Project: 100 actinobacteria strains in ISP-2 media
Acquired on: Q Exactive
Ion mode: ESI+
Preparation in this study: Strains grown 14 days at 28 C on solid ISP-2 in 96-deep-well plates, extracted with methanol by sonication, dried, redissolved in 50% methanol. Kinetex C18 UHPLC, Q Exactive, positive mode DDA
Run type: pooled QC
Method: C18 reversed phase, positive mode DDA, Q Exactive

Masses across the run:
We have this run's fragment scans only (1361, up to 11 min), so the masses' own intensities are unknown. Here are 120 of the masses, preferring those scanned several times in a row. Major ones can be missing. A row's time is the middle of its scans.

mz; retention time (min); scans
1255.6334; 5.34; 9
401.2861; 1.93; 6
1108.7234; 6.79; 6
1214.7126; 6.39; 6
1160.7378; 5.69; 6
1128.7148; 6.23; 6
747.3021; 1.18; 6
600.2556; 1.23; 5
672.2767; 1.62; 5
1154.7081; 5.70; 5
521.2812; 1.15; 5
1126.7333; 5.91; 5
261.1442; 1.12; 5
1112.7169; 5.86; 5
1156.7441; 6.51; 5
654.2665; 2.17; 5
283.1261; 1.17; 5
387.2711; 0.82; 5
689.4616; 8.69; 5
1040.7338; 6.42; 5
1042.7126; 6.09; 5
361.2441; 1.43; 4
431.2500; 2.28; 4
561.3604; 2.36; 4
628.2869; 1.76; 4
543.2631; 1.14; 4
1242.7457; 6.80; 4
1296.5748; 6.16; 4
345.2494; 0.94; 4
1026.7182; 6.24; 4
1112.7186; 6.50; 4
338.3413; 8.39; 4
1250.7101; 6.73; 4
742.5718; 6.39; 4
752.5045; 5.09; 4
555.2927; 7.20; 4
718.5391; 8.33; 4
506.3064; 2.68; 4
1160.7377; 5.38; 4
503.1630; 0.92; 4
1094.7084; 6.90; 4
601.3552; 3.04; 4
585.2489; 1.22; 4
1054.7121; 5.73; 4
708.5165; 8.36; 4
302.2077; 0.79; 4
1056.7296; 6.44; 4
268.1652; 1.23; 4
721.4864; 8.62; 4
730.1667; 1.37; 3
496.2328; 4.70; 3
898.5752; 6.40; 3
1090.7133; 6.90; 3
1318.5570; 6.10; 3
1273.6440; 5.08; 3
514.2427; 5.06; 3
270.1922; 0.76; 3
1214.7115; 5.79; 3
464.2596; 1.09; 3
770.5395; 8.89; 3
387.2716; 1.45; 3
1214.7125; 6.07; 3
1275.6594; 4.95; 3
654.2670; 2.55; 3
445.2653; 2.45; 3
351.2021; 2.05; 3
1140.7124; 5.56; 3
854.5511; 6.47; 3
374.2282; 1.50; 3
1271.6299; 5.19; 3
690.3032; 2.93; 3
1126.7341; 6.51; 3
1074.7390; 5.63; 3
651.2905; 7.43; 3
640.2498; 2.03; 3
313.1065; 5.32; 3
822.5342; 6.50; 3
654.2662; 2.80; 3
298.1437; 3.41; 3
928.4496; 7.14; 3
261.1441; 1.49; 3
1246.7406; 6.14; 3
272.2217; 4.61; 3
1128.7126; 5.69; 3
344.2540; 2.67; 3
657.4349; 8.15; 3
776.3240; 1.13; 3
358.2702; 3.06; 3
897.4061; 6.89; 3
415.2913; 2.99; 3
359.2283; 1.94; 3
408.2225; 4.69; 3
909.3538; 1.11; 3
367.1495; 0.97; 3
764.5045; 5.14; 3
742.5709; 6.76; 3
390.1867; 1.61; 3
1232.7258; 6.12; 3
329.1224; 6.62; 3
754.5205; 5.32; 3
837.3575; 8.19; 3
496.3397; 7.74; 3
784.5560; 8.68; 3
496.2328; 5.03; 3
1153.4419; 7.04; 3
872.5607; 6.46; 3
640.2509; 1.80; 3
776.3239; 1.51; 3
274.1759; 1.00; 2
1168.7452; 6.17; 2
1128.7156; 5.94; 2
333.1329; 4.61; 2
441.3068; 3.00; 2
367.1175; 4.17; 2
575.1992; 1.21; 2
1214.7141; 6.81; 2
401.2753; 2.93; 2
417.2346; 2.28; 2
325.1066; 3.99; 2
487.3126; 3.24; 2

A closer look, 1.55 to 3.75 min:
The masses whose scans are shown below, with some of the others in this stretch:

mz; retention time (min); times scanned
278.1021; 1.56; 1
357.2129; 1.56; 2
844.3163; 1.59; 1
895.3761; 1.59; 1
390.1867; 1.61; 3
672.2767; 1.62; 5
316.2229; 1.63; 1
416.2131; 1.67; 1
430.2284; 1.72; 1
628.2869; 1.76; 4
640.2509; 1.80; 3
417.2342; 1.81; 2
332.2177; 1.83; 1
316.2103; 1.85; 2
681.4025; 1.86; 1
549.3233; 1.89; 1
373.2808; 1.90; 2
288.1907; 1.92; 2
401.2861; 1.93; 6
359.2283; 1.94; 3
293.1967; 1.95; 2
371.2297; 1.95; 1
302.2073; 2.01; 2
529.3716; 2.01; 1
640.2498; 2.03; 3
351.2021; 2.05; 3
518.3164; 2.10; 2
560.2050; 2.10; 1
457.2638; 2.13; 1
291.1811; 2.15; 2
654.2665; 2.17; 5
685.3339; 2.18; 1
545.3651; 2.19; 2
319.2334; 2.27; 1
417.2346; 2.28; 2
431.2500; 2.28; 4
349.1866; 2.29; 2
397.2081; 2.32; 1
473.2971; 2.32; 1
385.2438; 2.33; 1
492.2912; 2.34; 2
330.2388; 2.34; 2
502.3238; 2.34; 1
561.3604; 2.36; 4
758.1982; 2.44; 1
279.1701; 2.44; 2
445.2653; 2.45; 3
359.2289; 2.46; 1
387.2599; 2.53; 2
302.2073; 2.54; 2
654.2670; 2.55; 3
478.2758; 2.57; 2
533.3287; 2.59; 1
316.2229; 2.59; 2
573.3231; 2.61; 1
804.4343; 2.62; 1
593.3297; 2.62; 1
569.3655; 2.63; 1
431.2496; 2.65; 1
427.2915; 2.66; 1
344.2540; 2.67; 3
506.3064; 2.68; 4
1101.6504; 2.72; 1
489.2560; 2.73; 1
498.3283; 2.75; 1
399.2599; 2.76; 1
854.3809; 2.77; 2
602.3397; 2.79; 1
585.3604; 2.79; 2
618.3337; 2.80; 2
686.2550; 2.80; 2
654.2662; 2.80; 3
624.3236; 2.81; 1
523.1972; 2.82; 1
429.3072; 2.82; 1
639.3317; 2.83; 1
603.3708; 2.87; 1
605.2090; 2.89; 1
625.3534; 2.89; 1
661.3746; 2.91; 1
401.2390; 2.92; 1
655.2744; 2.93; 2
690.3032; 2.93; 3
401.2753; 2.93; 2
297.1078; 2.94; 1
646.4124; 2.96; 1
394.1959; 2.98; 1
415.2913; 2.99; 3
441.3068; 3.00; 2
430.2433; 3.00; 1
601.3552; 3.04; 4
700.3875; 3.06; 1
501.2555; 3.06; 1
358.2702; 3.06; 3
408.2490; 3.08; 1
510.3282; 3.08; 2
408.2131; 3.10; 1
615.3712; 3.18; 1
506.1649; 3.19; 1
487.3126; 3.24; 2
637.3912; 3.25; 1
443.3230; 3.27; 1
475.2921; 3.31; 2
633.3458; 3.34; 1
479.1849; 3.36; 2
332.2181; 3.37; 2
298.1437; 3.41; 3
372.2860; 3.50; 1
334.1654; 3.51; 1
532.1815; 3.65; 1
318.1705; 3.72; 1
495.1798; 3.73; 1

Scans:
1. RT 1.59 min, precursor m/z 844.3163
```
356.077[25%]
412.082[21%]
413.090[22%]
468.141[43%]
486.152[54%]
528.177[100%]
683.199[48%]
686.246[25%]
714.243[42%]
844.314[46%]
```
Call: Best ion formula, uncertain: C34H50N7O18+. This ion alone may not settle the call.
Assigned peaks: 683.199 C23H35N6O18+; 686.246 C23H40N7O17+; 844.314 C34H50N7O18+ (precursor)

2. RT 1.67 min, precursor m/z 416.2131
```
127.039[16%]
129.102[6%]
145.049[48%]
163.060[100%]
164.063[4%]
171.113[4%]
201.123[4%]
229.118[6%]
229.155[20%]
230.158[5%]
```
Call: By mass alone: 163.060 C6H11O5+, 145.049 C6H9O4+, 129.102 C6H13N2O+, 127.039 C6H7O3+. No formula scored well. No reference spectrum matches.

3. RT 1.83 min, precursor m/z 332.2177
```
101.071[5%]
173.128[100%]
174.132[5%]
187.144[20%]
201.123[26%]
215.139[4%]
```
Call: C15H30N3O5+; most likely C15H29N3O5 as [M+H]+. No structure assigned.
Possible structures for C15H29N3O5 [M+H]+ (probability): Thr-Val-Leu, CC(C)CC(NC(=O)C(NC(=O)C(N)C(C)O)C(C)C)C(=O)O 21%; Thr-Val-Ile, CCC(C)C(NC(=O)C(NC(=O)C(N)C(C)O)C(C)C)C(=O)O 9%; none of these 70%
Assigned peaks: 101.071 C4H9N2O+; 173.128 C8H17N2O2+; 187.144 C9H19N2O2+; 201.123 C9H17N2O3+

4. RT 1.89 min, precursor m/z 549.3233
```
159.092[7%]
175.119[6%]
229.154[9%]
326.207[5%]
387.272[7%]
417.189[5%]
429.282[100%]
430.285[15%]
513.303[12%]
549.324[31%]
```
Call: Neutral losses: 2 H2O to 513.303. By mass alone: 159.092 C10H11N2+. No formula scored well. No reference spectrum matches.

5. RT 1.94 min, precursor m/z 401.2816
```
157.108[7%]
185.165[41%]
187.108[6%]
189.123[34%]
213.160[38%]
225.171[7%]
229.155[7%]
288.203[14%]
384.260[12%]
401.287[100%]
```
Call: By mass alone: 157.108 C6H13N4O+. No formula scored well. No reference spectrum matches.

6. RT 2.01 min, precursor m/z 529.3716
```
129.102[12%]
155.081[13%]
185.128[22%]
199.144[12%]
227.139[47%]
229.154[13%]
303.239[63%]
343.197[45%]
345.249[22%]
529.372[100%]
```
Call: C25H49N6O6+; most likely C25H48N6O6 as [M+H]+. No structure assigned.
Assigned peaks: 129.102 C6H13N2O+; 155.081 C7H11N2O2+; 185.128 C9H17N2O2+; 199.144 C10H19N2O2+; 227.139 C11H19N2O3+; 229.154 C11H21N2O3+; 303.239 C14H31N4O3+; 343.197 C15H27N4O5+; 345.249 C16H33N4O4+; 529.372 C25H49N6O6+ (precursor)

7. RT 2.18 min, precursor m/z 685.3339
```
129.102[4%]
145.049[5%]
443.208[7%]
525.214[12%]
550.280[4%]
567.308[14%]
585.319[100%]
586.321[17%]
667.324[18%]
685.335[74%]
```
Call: Neutral losses: H2O to 667.324. By mass alone: 145.049 C6H9O4+. Formula candidates: C37H53N2O6S2+ 0.12. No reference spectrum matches.

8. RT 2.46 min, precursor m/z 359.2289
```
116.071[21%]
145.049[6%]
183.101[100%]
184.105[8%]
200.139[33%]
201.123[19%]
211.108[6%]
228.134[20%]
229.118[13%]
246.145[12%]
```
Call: Best ion formula, uncertain: C16H31N4O5+.
Possible structures for C16H30N4O5 [M+H]+ (probability): Leu-Asn-Ile, CCC(C)C(NC(=O)C(CC(N)=O)NC(=O)C(N)CC(C)C)C(=O)O 14%; Ile-Asn-Leu, CCC(C)C(N)C(=O)NC(CC(N)=O)C(=O)NC(CC(C)C)C(=O)O 12%; Leu-Asn-Leu, CC(C)CC(N)C(=O)NC(CC(N)=O)C(=O)NC(CC(C)C)C(=O)O 7%; Asn-Leu-Leu, CC(C)CC(NC(=O)C(CC(C)C)NC(=O)C(N)CC(N)=O)C(=O)O 7%; Ile-Asn-Ile, CCC(C)C(N)C(=O)NC(CC(N)=O)C(=O)NC(C(=O)O)C(C)CC 6%; none of these 54%
Assigned peaks: 116.071 C5H10NO2+; 145.049 C6H9O4+; 183.101 C10H15O3+; 200.139 C9H18N3O2+; 201.123 C9H17N2O3+; 211.108 C10H15N2O3+; 228.134 C10H18N3O3+; 229.118 C10H17N2O4+; 246.145 C10H20N3O4+

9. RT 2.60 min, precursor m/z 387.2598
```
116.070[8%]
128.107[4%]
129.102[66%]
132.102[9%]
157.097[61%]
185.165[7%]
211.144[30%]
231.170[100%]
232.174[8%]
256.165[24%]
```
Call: Ion formula C18H35N4O5+; adduct and structure open. Class: Polypeptides.
Assigned peaks: 116.070 C5H10NO2+; 128.107 C7H14NO+; 129.102 C6H13N2O+; 132.102 C6H14NO2+; 157.097 C7H13N2O2+; 185.165 C10H21N2O+; 211.144 C11H19N2O2+; 231.170 C11H23N2O3+; 256.165 C12H22N3O3+

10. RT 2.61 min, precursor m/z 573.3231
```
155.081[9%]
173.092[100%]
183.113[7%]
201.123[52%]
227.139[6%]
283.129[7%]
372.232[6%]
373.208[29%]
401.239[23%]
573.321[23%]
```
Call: C25H45N6O9+; most likely C25H44N6O9 as [M+H]+. No structure assigned. Class: Macrolactams.
Possible structures for C25H44N6O9 [M+H]+ (probability): O=C1CCC(=O)N(O)CCCCCNC(=O)CCC(=O)N(O)CCCCNC(=O)CCC(=O)N(O)CCCCN1 18%; O=C1CCC(=O)N(O)CCCCCNC(=O)CCC(=O)N(O)CCCNC(=O)CCC(=O)N(O)CCCCCN1 (in silico) 7%; none of these 75%
Assigned peaks: 155.081 C7H11N2O2+; 173.092 C7H13N2O3+; 183.113 C9H15N2O2+; 201.123 C9H17N2O3+; 227.139 C11H19N2O3+; 373.208 C16H29N4O6+; 401.239 C18H33N4O6+; 573.321 C25H45N6O9+ (precursor)

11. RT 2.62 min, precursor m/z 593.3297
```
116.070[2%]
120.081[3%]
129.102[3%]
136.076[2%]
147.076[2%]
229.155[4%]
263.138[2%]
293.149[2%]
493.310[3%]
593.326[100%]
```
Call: By mass alone: 147.076 C5H11N2O3+, 136.076 C8H10NO+, 129.102 C6H13N2O+, 120.081 C8H10N+, 116.070 C5H10NO2+. No formula scored well. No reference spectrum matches.

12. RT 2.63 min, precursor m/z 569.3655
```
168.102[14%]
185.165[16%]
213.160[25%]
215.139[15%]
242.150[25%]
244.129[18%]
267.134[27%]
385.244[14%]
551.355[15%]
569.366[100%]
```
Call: C27H49N6O7+; most likely C27H48N6O7 as [M+H]+. No structure assigned.
Possible structures for C27H48N6O7 [M+H]+ (probability): O=C1CCC(=O)NCCCCCNC(=O)CCC(=O)N(O)CCCCCNC(=O)CCC(=O)NCCCCCN1 (in silico) 16%; none of these 84%
Assigned peaks: 168.102 C9H14NO2+; 185.165 C10H21N2O+; 213.160 C11H21N2O2+; 215.139 C10H19N2O3+; 242.150 C11H20N3O3+; 244.129 C10H18N3O4+; 267.134 C13H19N2O4+; 385.244 C18H33N4O5+; 551.355 C27H47N6O6+ (H2O lost); 569.366 C27H49N6O7+ (precursor)

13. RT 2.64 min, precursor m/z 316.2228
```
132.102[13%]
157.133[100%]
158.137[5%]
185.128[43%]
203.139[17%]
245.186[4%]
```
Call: C15H30N3O4+; most likely C15H29N3O4 as [M+H]+. No structure assigned.
Possible structures for C15H29N3O4 [M+H]+ (probability): Leu-Ala-Leu, CC(C)CC(N)C(=O)NC(C)C(=O)NC(CC(C)C)C(=O)O 6%; Ala-Ile-Ile, CCC(C)C(NC(=O)C(NC(=O)C(C)N)C(C)CC)C(=O)O 3%; Ala-Leu-Ile, CCC(C)C(NC(=O)C(CC(C)C)NC(=O)C(C)N)C(=O)O 3%; none of these 88%
Assigned peaks: 132.102 C6H14NO2+; 157.133 C8H17N2O+; 185.128 C9H17N2O2+; 203.139 C9H19N2O3+

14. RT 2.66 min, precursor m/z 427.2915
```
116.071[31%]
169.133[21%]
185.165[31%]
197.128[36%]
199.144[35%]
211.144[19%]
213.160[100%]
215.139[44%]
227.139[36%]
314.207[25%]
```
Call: C21H39N4O5+; most likely C21H38N4O5 as [M+H]+. No structure assigned.
Assigned peaks: 116.071 C5H10NO2+; 169.133 C9H17N2O+; 185.165 C10H21N2O+; 197.128 C10H17N2O2+; 199.144 C10H19N2O2+; 211.144 C11H19N2O2+; 213.160 C11H21N2O2+; 215.139 C10H19N2O3+; 227.139 C11H19N2O3+; 314.207 C15H28N3O4+

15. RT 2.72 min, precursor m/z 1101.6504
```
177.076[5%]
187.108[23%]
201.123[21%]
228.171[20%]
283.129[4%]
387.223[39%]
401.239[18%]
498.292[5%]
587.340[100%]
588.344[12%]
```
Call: C52H90N10NaO14+; most likely C26H45N5O7 as [2M+Na]+. No structure assigned. Class: Polypeptides. This ion alone may not settle the call.
Assigned peaks: 177.076 C7H13O5+; 187.108 C8H15N2O3+; 201.123 C9H17N2O3+; 228.171 C11H22N3O2+

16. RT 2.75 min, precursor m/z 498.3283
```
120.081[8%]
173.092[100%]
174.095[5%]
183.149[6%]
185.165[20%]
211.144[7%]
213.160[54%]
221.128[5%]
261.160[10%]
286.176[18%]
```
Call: C24H44N5O6+; most likely C24H43N5O6 as [M+H]+. No structure assigned. Class: Polypeptides.
Assigned peaks: 120.081 C8H10N+; 173.092 C7H13N2O3+; 183.149 C10H19N2O+; 185.165 C10H21N2O+; 211.144 C11H19N2O2+; 213.160 C11H21N2O2+; 221.128 C12H17N2O2+; 261.160 C15H21N2O2+; 286.176 C13H24N3O4+

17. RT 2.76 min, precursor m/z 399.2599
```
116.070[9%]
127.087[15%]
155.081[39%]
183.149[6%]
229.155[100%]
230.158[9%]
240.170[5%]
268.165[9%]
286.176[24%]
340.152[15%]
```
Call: C19H35N4O5+; most likely C19H34N4O5 as [M+H]+. No structure assigned. Class: Polypeptides.
Assigned peaks: 116.070 C5H10NO2+; 127.087 C6H11N2O+; 155.081 C7H11N2O2+; 183.149 C10H19N2O+; 229.155 C11H21N2O3+; 240.170 C12H22N3O2+; 268.165 C13H22N3O3+; 286.176 C13H24N3O4+

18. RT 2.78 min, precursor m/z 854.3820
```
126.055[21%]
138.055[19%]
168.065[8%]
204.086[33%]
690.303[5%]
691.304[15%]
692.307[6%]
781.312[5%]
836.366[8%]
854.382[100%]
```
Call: By mass alone: 168.065 C8H10NO3+, 138.055 C7H8NO2+, 126.055 C6H8NO2+. No formula scored well. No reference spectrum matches.

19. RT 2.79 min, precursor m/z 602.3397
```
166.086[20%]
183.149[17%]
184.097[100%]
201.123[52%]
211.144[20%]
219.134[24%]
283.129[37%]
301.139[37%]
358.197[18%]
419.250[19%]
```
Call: [M+H]+ of C27H47N5O10; a weak lead is O=C1CCC(=O)N(O)CCCCCNC(=O)CCC(=O)N(O)CCCCCOC(=O)CCC(=O)N(O)CCCCCN1 or something close to it.
Possible structures for C27H47N5O10 [M+H]+ (probability): O=C1CCC(=O)N(O)CCCCCNC(=O)CCC(=O)N(O)CCCCCOC(=O)CCC(=O)N(O)CCCCCN1 28%; none of these 72%
Assigned peaks: 166.086 C9H12NO2+; 183.149 C10H19N2O+; 184.097 C9H14NO3+; 201.123 C9H17N2O3+; 211.144 C11H19N2O2+; 219.134 C9H19N2O4+; 283.129 C13H19N2O5+; 301.139 C13H21N2O6+; 358.197 C16H28N3O6+; 419.250 C18H35N4O7+

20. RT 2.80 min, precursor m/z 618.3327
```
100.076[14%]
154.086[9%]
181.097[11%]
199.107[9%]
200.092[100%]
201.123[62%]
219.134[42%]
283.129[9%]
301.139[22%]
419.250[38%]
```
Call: C27H48N5O11+; most likely C27H47N5O11 as [M+H]+. No structure assigned. Class: Fatty Acyls.
Assigned peaks: 100.076 C5H10NO+; 154.086 C8H12NO2+; 181.097 C9H13N2O2+; 199.107 C9H15N2O3+; 200.092 C9H14NO4+; 201.123 C9H17N2O3+; 219.134 C9H19N2O4+; 283.129 C13H19N2O5+; 301.139 C13H21N2O6+; 419.250 C18H35N4O7+

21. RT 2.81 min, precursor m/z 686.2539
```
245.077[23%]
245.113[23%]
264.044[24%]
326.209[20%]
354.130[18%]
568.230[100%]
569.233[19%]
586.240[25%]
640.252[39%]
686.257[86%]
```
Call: Formula candidates: C33H40N3O13+ 0.19. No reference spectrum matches.

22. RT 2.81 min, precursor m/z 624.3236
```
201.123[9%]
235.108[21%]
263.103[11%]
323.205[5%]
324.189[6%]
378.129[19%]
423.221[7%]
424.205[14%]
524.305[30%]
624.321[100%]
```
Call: Elutes with scan 19, and together they fit one molecule, C27H47N5O10, as [M+H]+ there and [M+Na]+ here. The ion is then C27H47N5NaO10+.
Possible structures for C27H47N5O10 [M+Na]+ (probability): O=C1CCC(=O)N(O)CCCCCNC(=O)CCC(=O)N(O)CCCCCOC(=O)CCC(=O)N(O)CCCCCN1 25%; none of these 75%
Assigned peaks: 201.123 C9H17N2O3+; 235.108 C12H15N2O3+; 263.103 C13H15N2O4+; 323.205 C14H28N4NaO3+; 324.189 C14H27N3NaO4+; 378.129 C17H23NaO8+•; 624.321 C27H47N5NaO10+ (precursor)

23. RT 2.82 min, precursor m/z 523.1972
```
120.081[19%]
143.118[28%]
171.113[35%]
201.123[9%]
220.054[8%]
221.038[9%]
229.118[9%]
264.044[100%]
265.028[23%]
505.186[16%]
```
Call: Neutral losses: H2O to 505.186. By mass alone: 171.113 C8H15N2O2+, 143.118 C7H15N2O+, 120.081 C8H10N+. Formula candidates: C30H27N4O5+ 0.27; C22H31N6O7S+ 0.12. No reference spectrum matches.

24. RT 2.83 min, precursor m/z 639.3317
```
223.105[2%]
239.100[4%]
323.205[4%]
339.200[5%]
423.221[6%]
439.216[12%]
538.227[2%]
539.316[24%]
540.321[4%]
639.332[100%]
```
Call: [M+Na]+ of C27H48N6O10; a weak lead is O=C1CCC(=O)N(O)CCCCCN(O)C(=O)CCC(=O)NCCCCCN(O)C(=O)CCC(=O)N(O)CCCCCN1 or something close to it. Class: Macrolactams.
Possible structures for C27H48N6O10 [M+Na]+ (probability): O=C1CCC(=O)N(O)CCCCCNC(=O)CCC(=O)N(O)CCCOCCNC(=O)CCC(=O)N(O)CCCCCN1 (in silico) 8%; O=C1CCC(=O)N(O)CCCCCN(O)C(=O)CCC(=O)NCCCCCN(O)C(=O)CCC(=O)N(O)CCCCCN1 8%; none of these 84%
Assigned peaks: 223.105 C9H16N2NaO3+; 239.100 C9H16N2NaO4+; 639.332 C27H48N6NaO10+ (precursor)

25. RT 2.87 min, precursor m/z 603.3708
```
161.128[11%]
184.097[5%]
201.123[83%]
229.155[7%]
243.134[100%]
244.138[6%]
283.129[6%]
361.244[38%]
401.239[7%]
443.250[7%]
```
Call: [M+H]+ of C27H50N6O9; probably CC(=O)NCCCCCN(O)C(=O)CCC(=O)NCCCCCN(O)C(=O)CCC(=O)NCCCCCN(O)C(C)=O or a near isomer. Class: Fatty Acyls.
Possible structures for C27H50N6O9 [M+H]+ (probability): CC(=O)NCCCCCN(O)C(=O)CCC(=O)NCCCCCN(O)C(=O)CCC(=O)NCCCCCN(O)C(C)=O 19%; none of these 81%
Assigned peaks: 161.128 C7H17N2O2+; 184.097 C9H14NO3+; 201.123 C9H17N2O3+; 229.155 C11H21N2O3+; 243.134 C11H19N2O4+; 283.129 C13H19N2O5+; 361.244 C16H33N4O5+; 401.239 C18H33N4O6+; 443.250 C20H35N4O7+

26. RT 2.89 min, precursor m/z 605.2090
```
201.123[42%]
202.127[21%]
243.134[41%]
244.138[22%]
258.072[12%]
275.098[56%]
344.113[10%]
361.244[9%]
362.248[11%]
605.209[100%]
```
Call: No formula scored well. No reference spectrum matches.

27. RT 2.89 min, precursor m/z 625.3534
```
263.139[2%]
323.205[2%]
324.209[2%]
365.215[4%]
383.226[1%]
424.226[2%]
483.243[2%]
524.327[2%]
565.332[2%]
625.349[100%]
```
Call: Comes out with scan 25, and together they fit one molecule, C27H50N6O9, as [M+H]+ there and [M+Na]+ here. [M+Na]+ of C27H50N6O9; probably CC(=O)NCCCCCN(O)C(=O)CCC(=O)NCCCCCN(O)C(=O)CCC(=O)NCCCCCN(O)C(C)=O or a near isomer.
Possible structures for C27H50N6O9 [M+Na]+ (probability): CC(=O)NCCCCCN(O)C(=O)CCC(=O)NCCCCCN(O)C(=O)CCC(=O)NCCCCCN(O)C(C)=O 27%; none of these 73%
Assigned peaks: 263.139 C14H19N2O3+; 324.209 C22H28O2+•; 424.226 C15H35N3NaO9+; 565.332 C25H46N6NaO7+ (C2H4O2 lost); 625.349 C27H50N6NaO9+ (precursor)

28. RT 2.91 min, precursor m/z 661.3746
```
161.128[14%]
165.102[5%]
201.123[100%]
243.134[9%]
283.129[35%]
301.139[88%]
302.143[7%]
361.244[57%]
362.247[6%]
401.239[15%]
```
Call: [M+H]+ of C29H52N6O11; a weak lead is Fulvivirgamide B2, CC(=O)NCCCCCN(O)C(=O)CCC(=O)NCCCCCN(O)C(=O)CCC(=O)NCCCCCN(O)C(=O)CCC(=O)O or something close to it. Class: Fatty Acyls.
Possible structures for C29H52N6O11 [M+H]+ (probability): Fulvivirgamide B2, CC(=O)NCCCCCN(O)C(=O)CCC(=O)NCCCCCN(O)C(=O)CCC(=O)NCCCCCN(O)C(=O)CCC(=O)O 35%; N-Succinyldesferrioxamine B, CC(=O)N(O)CCCCCNC(=O)CCC(=O)N(O)CCCCCNC(=O)CCC(=O)N(O)CCCCCNC(=O)CCC(=O)O 8%; none of these 57%
Assigned peaks: 161.128 C7H17N2O2+; 165.102 C9H13N2O+; 201.123 C9H17N2O3+; 243.134 C11H19N2O4+; 283.129 C13H19N2O5+; 301.139 C13H21N2O6+; 361.244 C16H33N4O5+

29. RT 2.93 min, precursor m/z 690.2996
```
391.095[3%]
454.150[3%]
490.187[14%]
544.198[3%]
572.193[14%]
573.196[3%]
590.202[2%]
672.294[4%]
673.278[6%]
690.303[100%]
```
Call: Formula candidates: C37H44N3O10+ 0.11. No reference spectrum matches.

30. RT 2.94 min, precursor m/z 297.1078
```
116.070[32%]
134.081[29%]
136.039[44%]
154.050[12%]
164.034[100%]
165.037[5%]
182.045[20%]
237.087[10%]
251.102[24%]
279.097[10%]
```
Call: [M+H]+ of C13H16N2O6; best candidate, uncertain: COC(=O)C(NC(=O)c1cccc(NC=O)c1O)C(C)O. Class: Benzene and substituted derivatives.
Possible structures for C13H16N2O6 [M+H]+ (probability): COC(=O)C(NC(=O)c1cccc(NC=O)c1O)C(C)O 69%; none of these 31%
Assigned peaks: 116.070 C5H10NO2+; 134.081 C5H12NO3+; 136.039 C7H6NO2+; 154.050 C7H8NO3+; 164.034 C8H6NO3+; 182.045 C8H8NO4+; 237.087 C11H13N2O4+ (C2H4O2 lost); 251.102 C12H15N2O4+ (CH2O2 lost); 279.097 C13H15N2O5+ (H2O lost)

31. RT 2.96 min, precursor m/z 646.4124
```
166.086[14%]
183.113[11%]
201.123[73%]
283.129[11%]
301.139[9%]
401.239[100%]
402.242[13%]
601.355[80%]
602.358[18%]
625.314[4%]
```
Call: C29H56N7O9+; most likely C29H55N7O9 as [M+H]+. No structure assigned.
Assigned peaks: 166.086 C9H12NO2+; 183.113 C9H15N2O2+; 201.123 C9H17N2O3+; 283.129 C13H19N2O5+; 401.239 C18H33N4O6+; 601.355 C27H49N6O9+ (C2H7N lost)

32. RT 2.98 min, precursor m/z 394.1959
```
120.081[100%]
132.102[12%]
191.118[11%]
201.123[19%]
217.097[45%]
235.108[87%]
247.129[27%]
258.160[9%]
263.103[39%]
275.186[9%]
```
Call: C19H28N3O6+; most likely C19H27N3O6 as [M+H]+. No structure assigned. Class: Polypeptides.
Possible structures for C19H27N3O6 [M+H]+ (probability): Phe-Asp-Ile, CCC(C)C(NC(=O)C(CC(=O)O)NC(=O)C(N)Cc1ccccc1)C(=O)O 19%; Phe-Asp-Leu, CC(C)CC(NC(=O)C(CC(=O)O)NC(=O)C(N)Cc1ccccc1)C(=O)O 13%; none of these 68%
Assigned peaks: 120.081 C8H10N+; 132.102 C6H14NO2+; 191.118 C11H15N2O+; 201.123 C9H17N2O3+; 217.097 C12H13N2O2+; 235.108 C12H15N2O3+; 247.129 C10H19N2O5+; 258.160 C15H20N3O+; 263.103 C13H15N2O4+

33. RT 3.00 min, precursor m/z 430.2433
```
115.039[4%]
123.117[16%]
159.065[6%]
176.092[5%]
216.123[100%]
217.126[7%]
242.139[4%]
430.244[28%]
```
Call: Likely COC(=O)CCC(=O)OCCN1C(C)(C)CC(OC(=O)CCC(=O)OC)CC1(C)C (C21H35NO8, [M+H]+). Class: Carboxylic acids and derivatives.
Possible structures for C21H35NO8 [M+H]+ (probability): COC(=O)CCC(=O)OCCN1C(C)(C)CC(OC(=O)CCC(=O)OC)CC1(C)C 77%; none of these 23%
Assigned peaks: 123.117 C9H15+; 159.065 C7H11O4+ (piece *CCOC(=O)CCC(=O)OC); 176.092 C7H14NO4+; 216.123 C10H18NO4+; 430.244 C21H36NO8+ (precursor)

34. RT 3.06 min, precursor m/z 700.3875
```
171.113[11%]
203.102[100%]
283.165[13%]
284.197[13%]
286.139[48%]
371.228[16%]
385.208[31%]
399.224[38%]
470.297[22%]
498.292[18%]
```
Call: C31H54N7O11+; most likely C31H53N7O11 as [M+H]+. No structure assigned.
Assigned peaks: 171.113 C8H15N2O2+; 203.102 C8H15N2O4+; 283.165 C14H23N2O4+; 284.197 C14H26N3O3+; 286.139 C12H20N3O5+

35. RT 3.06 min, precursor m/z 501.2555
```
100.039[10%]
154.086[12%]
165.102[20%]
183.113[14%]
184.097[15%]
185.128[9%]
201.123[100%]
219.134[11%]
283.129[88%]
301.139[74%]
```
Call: C22H37N4O9+; most likely C22H36N4O9 as [M+H]+. No structure assigned.
Possible structures for C22H36N4O9 [M+H]+ (probability): O=C1CCC(=O)OC(=O)CCC(=O)N(O)CCCCCNC(=O)CCC(=O)N(O)CCCCCN1 (in silico) 17%; none of these 83%
Assigned peaks: 100.039 C4H6NO2+; 154.086 C8H12NO2+; 165.102 C9H13N2O+; 183.113 C9H15N2O2+; 184.097 C9H14NO3+; 185.128 C9H17N2O2+; 201.123 C9H17N2O3+; 219.134 C9H19N2O4+; 283.129 C13H19N2O5+; 301.139 C13H21N2O6+

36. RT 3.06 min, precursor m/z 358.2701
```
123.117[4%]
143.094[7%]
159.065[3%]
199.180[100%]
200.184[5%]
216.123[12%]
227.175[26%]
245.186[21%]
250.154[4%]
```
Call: C18H36N3O4+; most likely C18H35N3O4 as [M+H]+. No structure assigned.
Possible structures for C18H35N3O4 [M+H]+ (probability): Leu-leu-leu, CC(C)CC(N)C(=O)NC(CC(C)C)C(=O)NC(CC(C)C)C(=O)O 17%; Ile-Ile-Ile, CCC(C)C(N)C(=O)NC(C(=O)NC(C(=O)O)C(C)CC)C(C)CC 3%; none of these 80%
Assigned peaks: 199.180 C11H23N2O+; 216.123 C10H18NO4+; 227.175 C12H23N2O2+; 245.186 C12H25N2O3+

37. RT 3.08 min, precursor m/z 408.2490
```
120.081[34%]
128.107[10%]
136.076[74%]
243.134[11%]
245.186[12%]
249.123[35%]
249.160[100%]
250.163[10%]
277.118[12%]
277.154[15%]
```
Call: C21H34N3O5+; most likely C21H33N3O5 as [M+H]+. No structure assigned.
Possible structures for C21H33N3O5 [M+H]+ (probability): Tyr-Leu-Leu, CC(C)CC(NC(=O)C(CC(C)C)NC(=O)C(N)Cc1ccc(O)cc1)C(=O)O 7%; Neurotensin 11-13, CCC(C)C(NC(=O)C(N)Cc1ccc(O)cc1)C(=O)NC(CC(C)C)C(=O)O 4%; none of these 89%
Assigned peaks: 120.081 C8H10N+; 128.107 C7H14NO+; 136.076 C8H10NO+; 243.134 C11H19N2O4+; 245.186 C12H25N2O3+; 249.123 C13H17N2O3+; 249.160 C14H21N2O2+; 277.118 C14H17N2O4+; 277.154 C15H21N2O3+

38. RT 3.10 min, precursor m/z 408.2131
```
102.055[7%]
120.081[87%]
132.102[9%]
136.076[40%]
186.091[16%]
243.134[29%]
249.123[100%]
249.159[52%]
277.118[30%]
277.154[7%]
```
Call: [M+H]+ of C20H29N3O6; a weak lead is Phe-Leu-Glu, CC(C)CC(NC(=O)C(N)Cc1ccccc1)C(=O)NC(CCC(=O)O)C(=O)O or something close to it.
Assigned peaks: 102.055 C4H8NO2+; 120.081 C8H10N+; 132.102 C6H14NO2+; 136.076 C8H10NO+; 186.091 C12H12NO+; 243.134 C11H19N2O4+; 249.123 C13H17N2O3+; 249.159 C14H21N2O2+; 277.118 C14H17N2O4+; 277.154 C15H21N2O3+

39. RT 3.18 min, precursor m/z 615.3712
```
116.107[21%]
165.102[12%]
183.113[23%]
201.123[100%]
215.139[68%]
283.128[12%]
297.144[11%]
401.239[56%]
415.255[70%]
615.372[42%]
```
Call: [M+H]+ of C28H50N6O9; probably Desferrioxamine X3, O=C1CCC(=O)N(O)CCCCCCNC(=O)CCC(=O)N(O)CCCCCNC(=O)CCC(=O)N(O)CCCCCN1 or a near isomer. Class: Macrolactams.
Possible structures for C28H50N6O9 [M+H]+ (probability): Desferrioxamine X3, O=C1CCC(=O)N(O)CCCCCCNC(=O)CCC(=O)N(O)CCCCCNC(=O)CCC(=O)N(O)CCCCCN1 33%; none of these 67%
Assigned peaks: 116.107 C6H14NO+; 165.102 C9H13N2O+; 183.113 C9H15N2O2+; 201.123 C9H17N2O3+; 215.139 C10H19N2O3+; 283.128 C13H19N2O5+; 297.144 C14H21N2O5+; 401.239 C18H33N4O6+; 415.255 C19H35N4O6+; 615.372 C28H51N6O9+ (precursor)

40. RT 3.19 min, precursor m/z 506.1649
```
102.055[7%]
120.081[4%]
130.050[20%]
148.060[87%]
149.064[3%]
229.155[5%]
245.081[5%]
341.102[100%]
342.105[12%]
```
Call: By mass alone: 148.060 C5H10NO4+, 130.050 C5H8NO3+, 102.055 C4H8NO2+. No formula scored well. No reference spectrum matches.

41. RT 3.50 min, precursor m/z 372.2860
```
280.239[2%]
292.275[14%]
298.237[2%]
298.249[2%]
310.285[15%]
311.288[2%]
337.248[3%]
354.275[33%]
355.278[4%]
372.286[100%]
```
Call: C19H38N3O4+; most likely C19H37N3O4 as [M+H]+. No structure assigned.
Assigned peaks: 292.275 C18H34N3+ (CH4O4 lost); 298.237 C17H32NO3+ (C2H6N2O lost); 298.249 C16H32N3O2+ (C3H6O2 lost); 310.285 C18H36N3O+ (CH2O3 lost); 337.248 C19H33N2O3+ (H2O + NH3 lost); 354.275 C19H36N3O3+ (H2O lost); 372.286 C19H38N3O4+ (precursor)

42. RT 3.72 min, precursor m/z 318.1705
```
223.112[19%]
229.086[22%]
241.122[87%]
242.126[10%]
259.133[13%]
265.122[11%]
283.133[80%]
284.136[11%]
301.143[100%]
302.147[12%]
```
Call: Best ion formula, uncertain: C18H24NO4+.
Assigned peaks: 223.112 C16H15O+; 229.086 C14H13O3+ (C4H11NO lost); 241.122 C16H17O2+ (C2H7NO2 lost); 259.133 C16H19O3+ (C2H5NO lost); 265.122 C18H17O2+ (2 H2O + NH3 lost); 283.133 C18H19O3+ (H2O + NH3 lost); 301.143 C18H21O4+ (NH3 lost)

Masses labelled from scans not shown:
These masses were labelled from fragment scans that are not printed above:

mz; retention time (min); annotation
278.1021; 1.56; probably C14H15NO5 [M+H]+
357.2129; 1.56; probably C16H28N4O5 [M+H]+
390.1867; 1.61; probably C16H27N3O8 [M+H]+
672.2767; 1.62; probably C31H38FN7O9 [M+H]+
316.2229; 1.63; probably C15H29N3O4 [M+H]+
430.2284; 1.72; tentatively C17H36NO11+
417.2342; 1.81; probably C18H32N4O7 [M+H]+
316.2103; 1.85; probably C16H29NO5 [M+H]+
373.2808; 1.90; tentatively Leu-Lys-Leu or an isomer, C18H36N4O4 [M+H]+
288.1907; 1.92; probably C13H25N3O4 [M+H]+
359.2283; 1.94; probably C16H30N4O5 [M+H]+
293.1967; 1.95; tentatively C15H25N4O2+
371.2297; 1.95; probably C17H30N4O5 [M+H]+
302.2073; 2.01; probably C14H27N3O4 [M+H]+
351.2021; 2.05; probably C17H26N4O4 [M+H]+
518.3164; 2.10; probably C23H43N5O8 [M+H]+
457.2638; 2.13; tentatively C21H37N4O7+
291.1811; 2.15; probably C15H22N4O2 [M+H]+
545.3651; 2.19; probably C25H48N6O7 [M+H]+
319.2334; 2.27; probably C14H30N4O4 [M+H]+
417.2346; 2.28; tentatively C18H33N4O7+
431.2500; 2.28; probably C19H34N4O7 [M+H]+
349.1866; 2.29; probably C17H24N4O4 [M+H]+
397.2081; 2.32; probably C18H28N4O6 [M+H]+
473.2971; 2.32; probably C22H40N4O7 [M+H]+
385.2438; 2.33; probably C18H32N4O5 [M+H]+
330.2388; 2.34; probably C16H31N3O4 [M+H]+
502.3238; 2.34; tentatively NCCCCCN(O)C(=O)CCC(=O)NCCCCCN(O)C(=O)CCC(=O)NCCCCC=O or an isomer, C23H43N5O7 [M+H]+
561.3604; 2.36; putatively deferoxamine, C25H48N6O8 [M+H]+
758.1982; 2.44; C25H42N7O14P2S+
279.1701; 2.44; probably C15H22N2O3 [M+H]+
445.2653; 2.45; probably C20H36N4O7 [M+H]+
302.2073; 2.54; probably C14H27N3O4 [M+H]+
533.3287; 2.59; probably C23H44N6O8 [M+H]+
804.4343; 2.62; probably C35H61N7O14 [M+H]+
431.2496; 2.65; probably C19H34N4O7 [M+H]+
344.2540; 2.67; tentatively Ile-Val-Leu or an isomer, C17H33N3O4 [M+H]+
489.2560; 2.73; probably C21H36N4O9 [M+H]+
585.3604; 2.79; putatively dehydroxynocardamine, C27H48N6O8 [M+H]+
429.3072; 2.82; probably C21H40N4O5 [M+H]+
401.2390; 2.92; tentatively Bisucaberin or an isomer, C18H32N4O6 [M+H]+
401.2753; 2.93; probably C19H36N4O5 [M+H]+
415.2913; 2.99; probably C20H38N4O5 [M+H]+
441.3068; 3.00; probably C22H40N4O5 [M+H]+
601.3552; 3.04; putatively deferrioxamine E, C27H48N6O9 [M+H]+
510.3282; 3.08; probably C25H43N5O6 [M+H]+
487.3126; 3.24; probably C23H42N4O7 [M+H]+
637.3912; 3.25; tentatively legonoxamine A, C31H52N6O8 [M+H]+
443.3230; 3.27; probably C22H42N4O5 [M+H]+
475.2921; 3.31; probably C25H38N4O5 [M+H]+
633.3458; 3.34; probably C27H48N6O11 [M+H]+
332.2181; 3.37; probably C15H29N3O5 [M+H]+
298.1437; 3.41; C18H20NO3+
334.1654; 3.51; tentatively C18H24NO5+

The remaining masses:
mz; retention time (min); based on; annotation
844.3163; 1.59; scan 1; tentatively C34H50N7O18+
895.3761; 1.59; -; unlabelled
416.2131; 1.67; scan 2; unlabelled
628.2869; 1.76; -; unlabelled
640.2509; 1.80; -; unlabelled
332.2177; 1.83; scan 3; probably C15H29N3O5 [M+H]+
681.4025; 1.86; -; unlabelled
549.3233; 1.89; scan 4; unlabelled
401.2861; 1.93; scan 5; unlabelled
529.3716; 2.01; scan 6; probably C25H48N6O6 [M+H]+
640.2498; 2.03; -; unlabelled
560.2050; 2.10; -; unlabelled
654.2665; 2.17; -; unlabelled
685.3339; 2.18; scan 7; unlabelled
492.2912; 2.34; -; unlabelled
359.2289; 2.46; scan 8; tentatively C16H31N4O5+
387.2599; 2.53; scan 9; C18H35N4O5+
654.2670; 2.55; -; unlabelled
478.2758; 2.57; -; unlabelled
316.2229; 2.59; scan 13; probably C15H29N3O4 [M+H]+
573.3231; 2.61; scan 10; probably C25H44N6O9 [M+H]+
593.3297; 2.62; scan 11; unlabelled
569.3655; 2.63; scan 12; probably C27H48N6O7 [M+H]+
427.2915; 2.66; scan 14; probably C21H38N4O5 [M+H]+
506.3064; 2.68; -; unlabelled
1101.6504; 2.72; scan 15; probably C26H45N5O7 [2M+Na]+
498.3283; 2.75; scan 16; probably C24H43N5O6 [M+H]+
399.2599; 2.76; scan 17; probably C19H34N4O5 [M+H]+
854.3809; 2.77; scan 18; unlabelled
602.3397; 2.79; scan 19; tentatively O=C1CCC(=O)N(O)CCCCCNC(=O)CCC(=O)N(O)CCCCCOC(=O)CCC(=O)N(O)CCCCCN1 or an isomer, C27H47N5O10 [M+H]+
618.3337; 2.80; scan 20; probably C27H47N5O11 [M+H]+
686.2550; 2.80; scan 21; unlabelled
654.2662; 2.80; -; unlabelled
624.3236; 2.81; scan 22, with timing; probably [M+Na]+ of the molecule that gives 602.3397 (C27H47N5O10)
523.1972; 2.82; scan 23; unlabelled
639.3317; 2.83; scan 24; tentatively O=C1CCC(=O)N(O)CCCCCN(O)C(=O)CCC(=O)NCCCCCN(O)C(=O)CCC(=O)N(O)CCCCCN1 or an isomer, C27H48N6O10 [M+Na]+
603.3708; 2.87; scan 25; likely CC(=O)NCCCCCN(O)C(=O)CCC(=O)NCCCCCN(O)C(=O)CCC(=O)NCCCCCN(O)C(C)=O or an isomer, C27H50N6O9 [M+H]+
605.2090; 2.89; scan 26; unlabelled
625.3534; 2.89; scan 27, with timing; probably [M+Na]+ of the molecule that gives 603.3708 (C27H50N6O9)
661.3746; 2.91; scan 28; tentatively Fulvivirgamide B2 or an isomer, C29H52N6O11 [M+H]+
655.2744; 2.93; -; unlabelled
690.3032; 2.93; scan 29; unlabelled
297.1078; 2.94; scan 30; tentatively COC(=O)C(NC(=O)c1cccc(NC=O)c1O)C(C)O, C13H16N2O6 [M+H]+
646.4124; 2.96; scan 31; probably C29H55N7O9 [M+H]+
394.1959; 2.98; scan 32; probably C19H27N3O6 [M+H]+
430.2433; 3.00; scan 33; likely COC(=O)CCC(=O)OCCN1C(C)(C)CC(OC(=O)CCC(=O)OC)CC1(C)C, C21H35NO8 [M+H]+, usually a lab contaminant
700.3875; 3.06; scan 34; probably C31H53N7O11 [M+H]+
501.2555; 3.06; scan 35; probably C22H36N4O9 [M+H]+
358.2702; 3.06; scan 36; probably C18H35N3O4 [M+H]+
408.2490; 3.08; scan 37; probably C21H33N3O5 [M+H]+
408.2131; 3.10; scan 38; tentatively Phe-Leu-Glu or an isomer, C20H29N3O6 [M+H]+
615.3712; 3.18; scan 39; likely Desferrioxamine X3 or an isomer, C28H50N6O9 [M+H]+
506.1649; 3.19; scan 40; unlabelled
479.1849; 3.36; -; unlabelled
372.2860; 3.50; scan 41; probably C19H37N3O4 [M+H]+
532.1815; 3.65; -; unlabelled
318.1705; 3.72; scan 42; tentatively C18H24NO4+
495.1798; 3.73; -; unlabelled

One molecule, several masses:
- At 2.79 min, 2 masses probably come from one molecule, tentatively O=C1CCC(=O)N(O)CCCCCNC(=O)CCC(=O)N(O)CCCCCOC(=O)CCC(=O)N(O)CCCCCN1 or an isomer (C27H47N5O10): 602.3397 [M+H]+ and 624.3236 [M+Na]+.
- At 2.87 min, 2 masses probably come from one molecule, likely CC(=O)NCCCCCN(O)C(=O)CCC(=O)NCCCCCN(O)C(=O)CCC(=O)NCCCCCN(O)C(C)=O or an isomer (C27H50N6O9): 603.3708 [M+H]+ and 625.3534 [M+Na]+.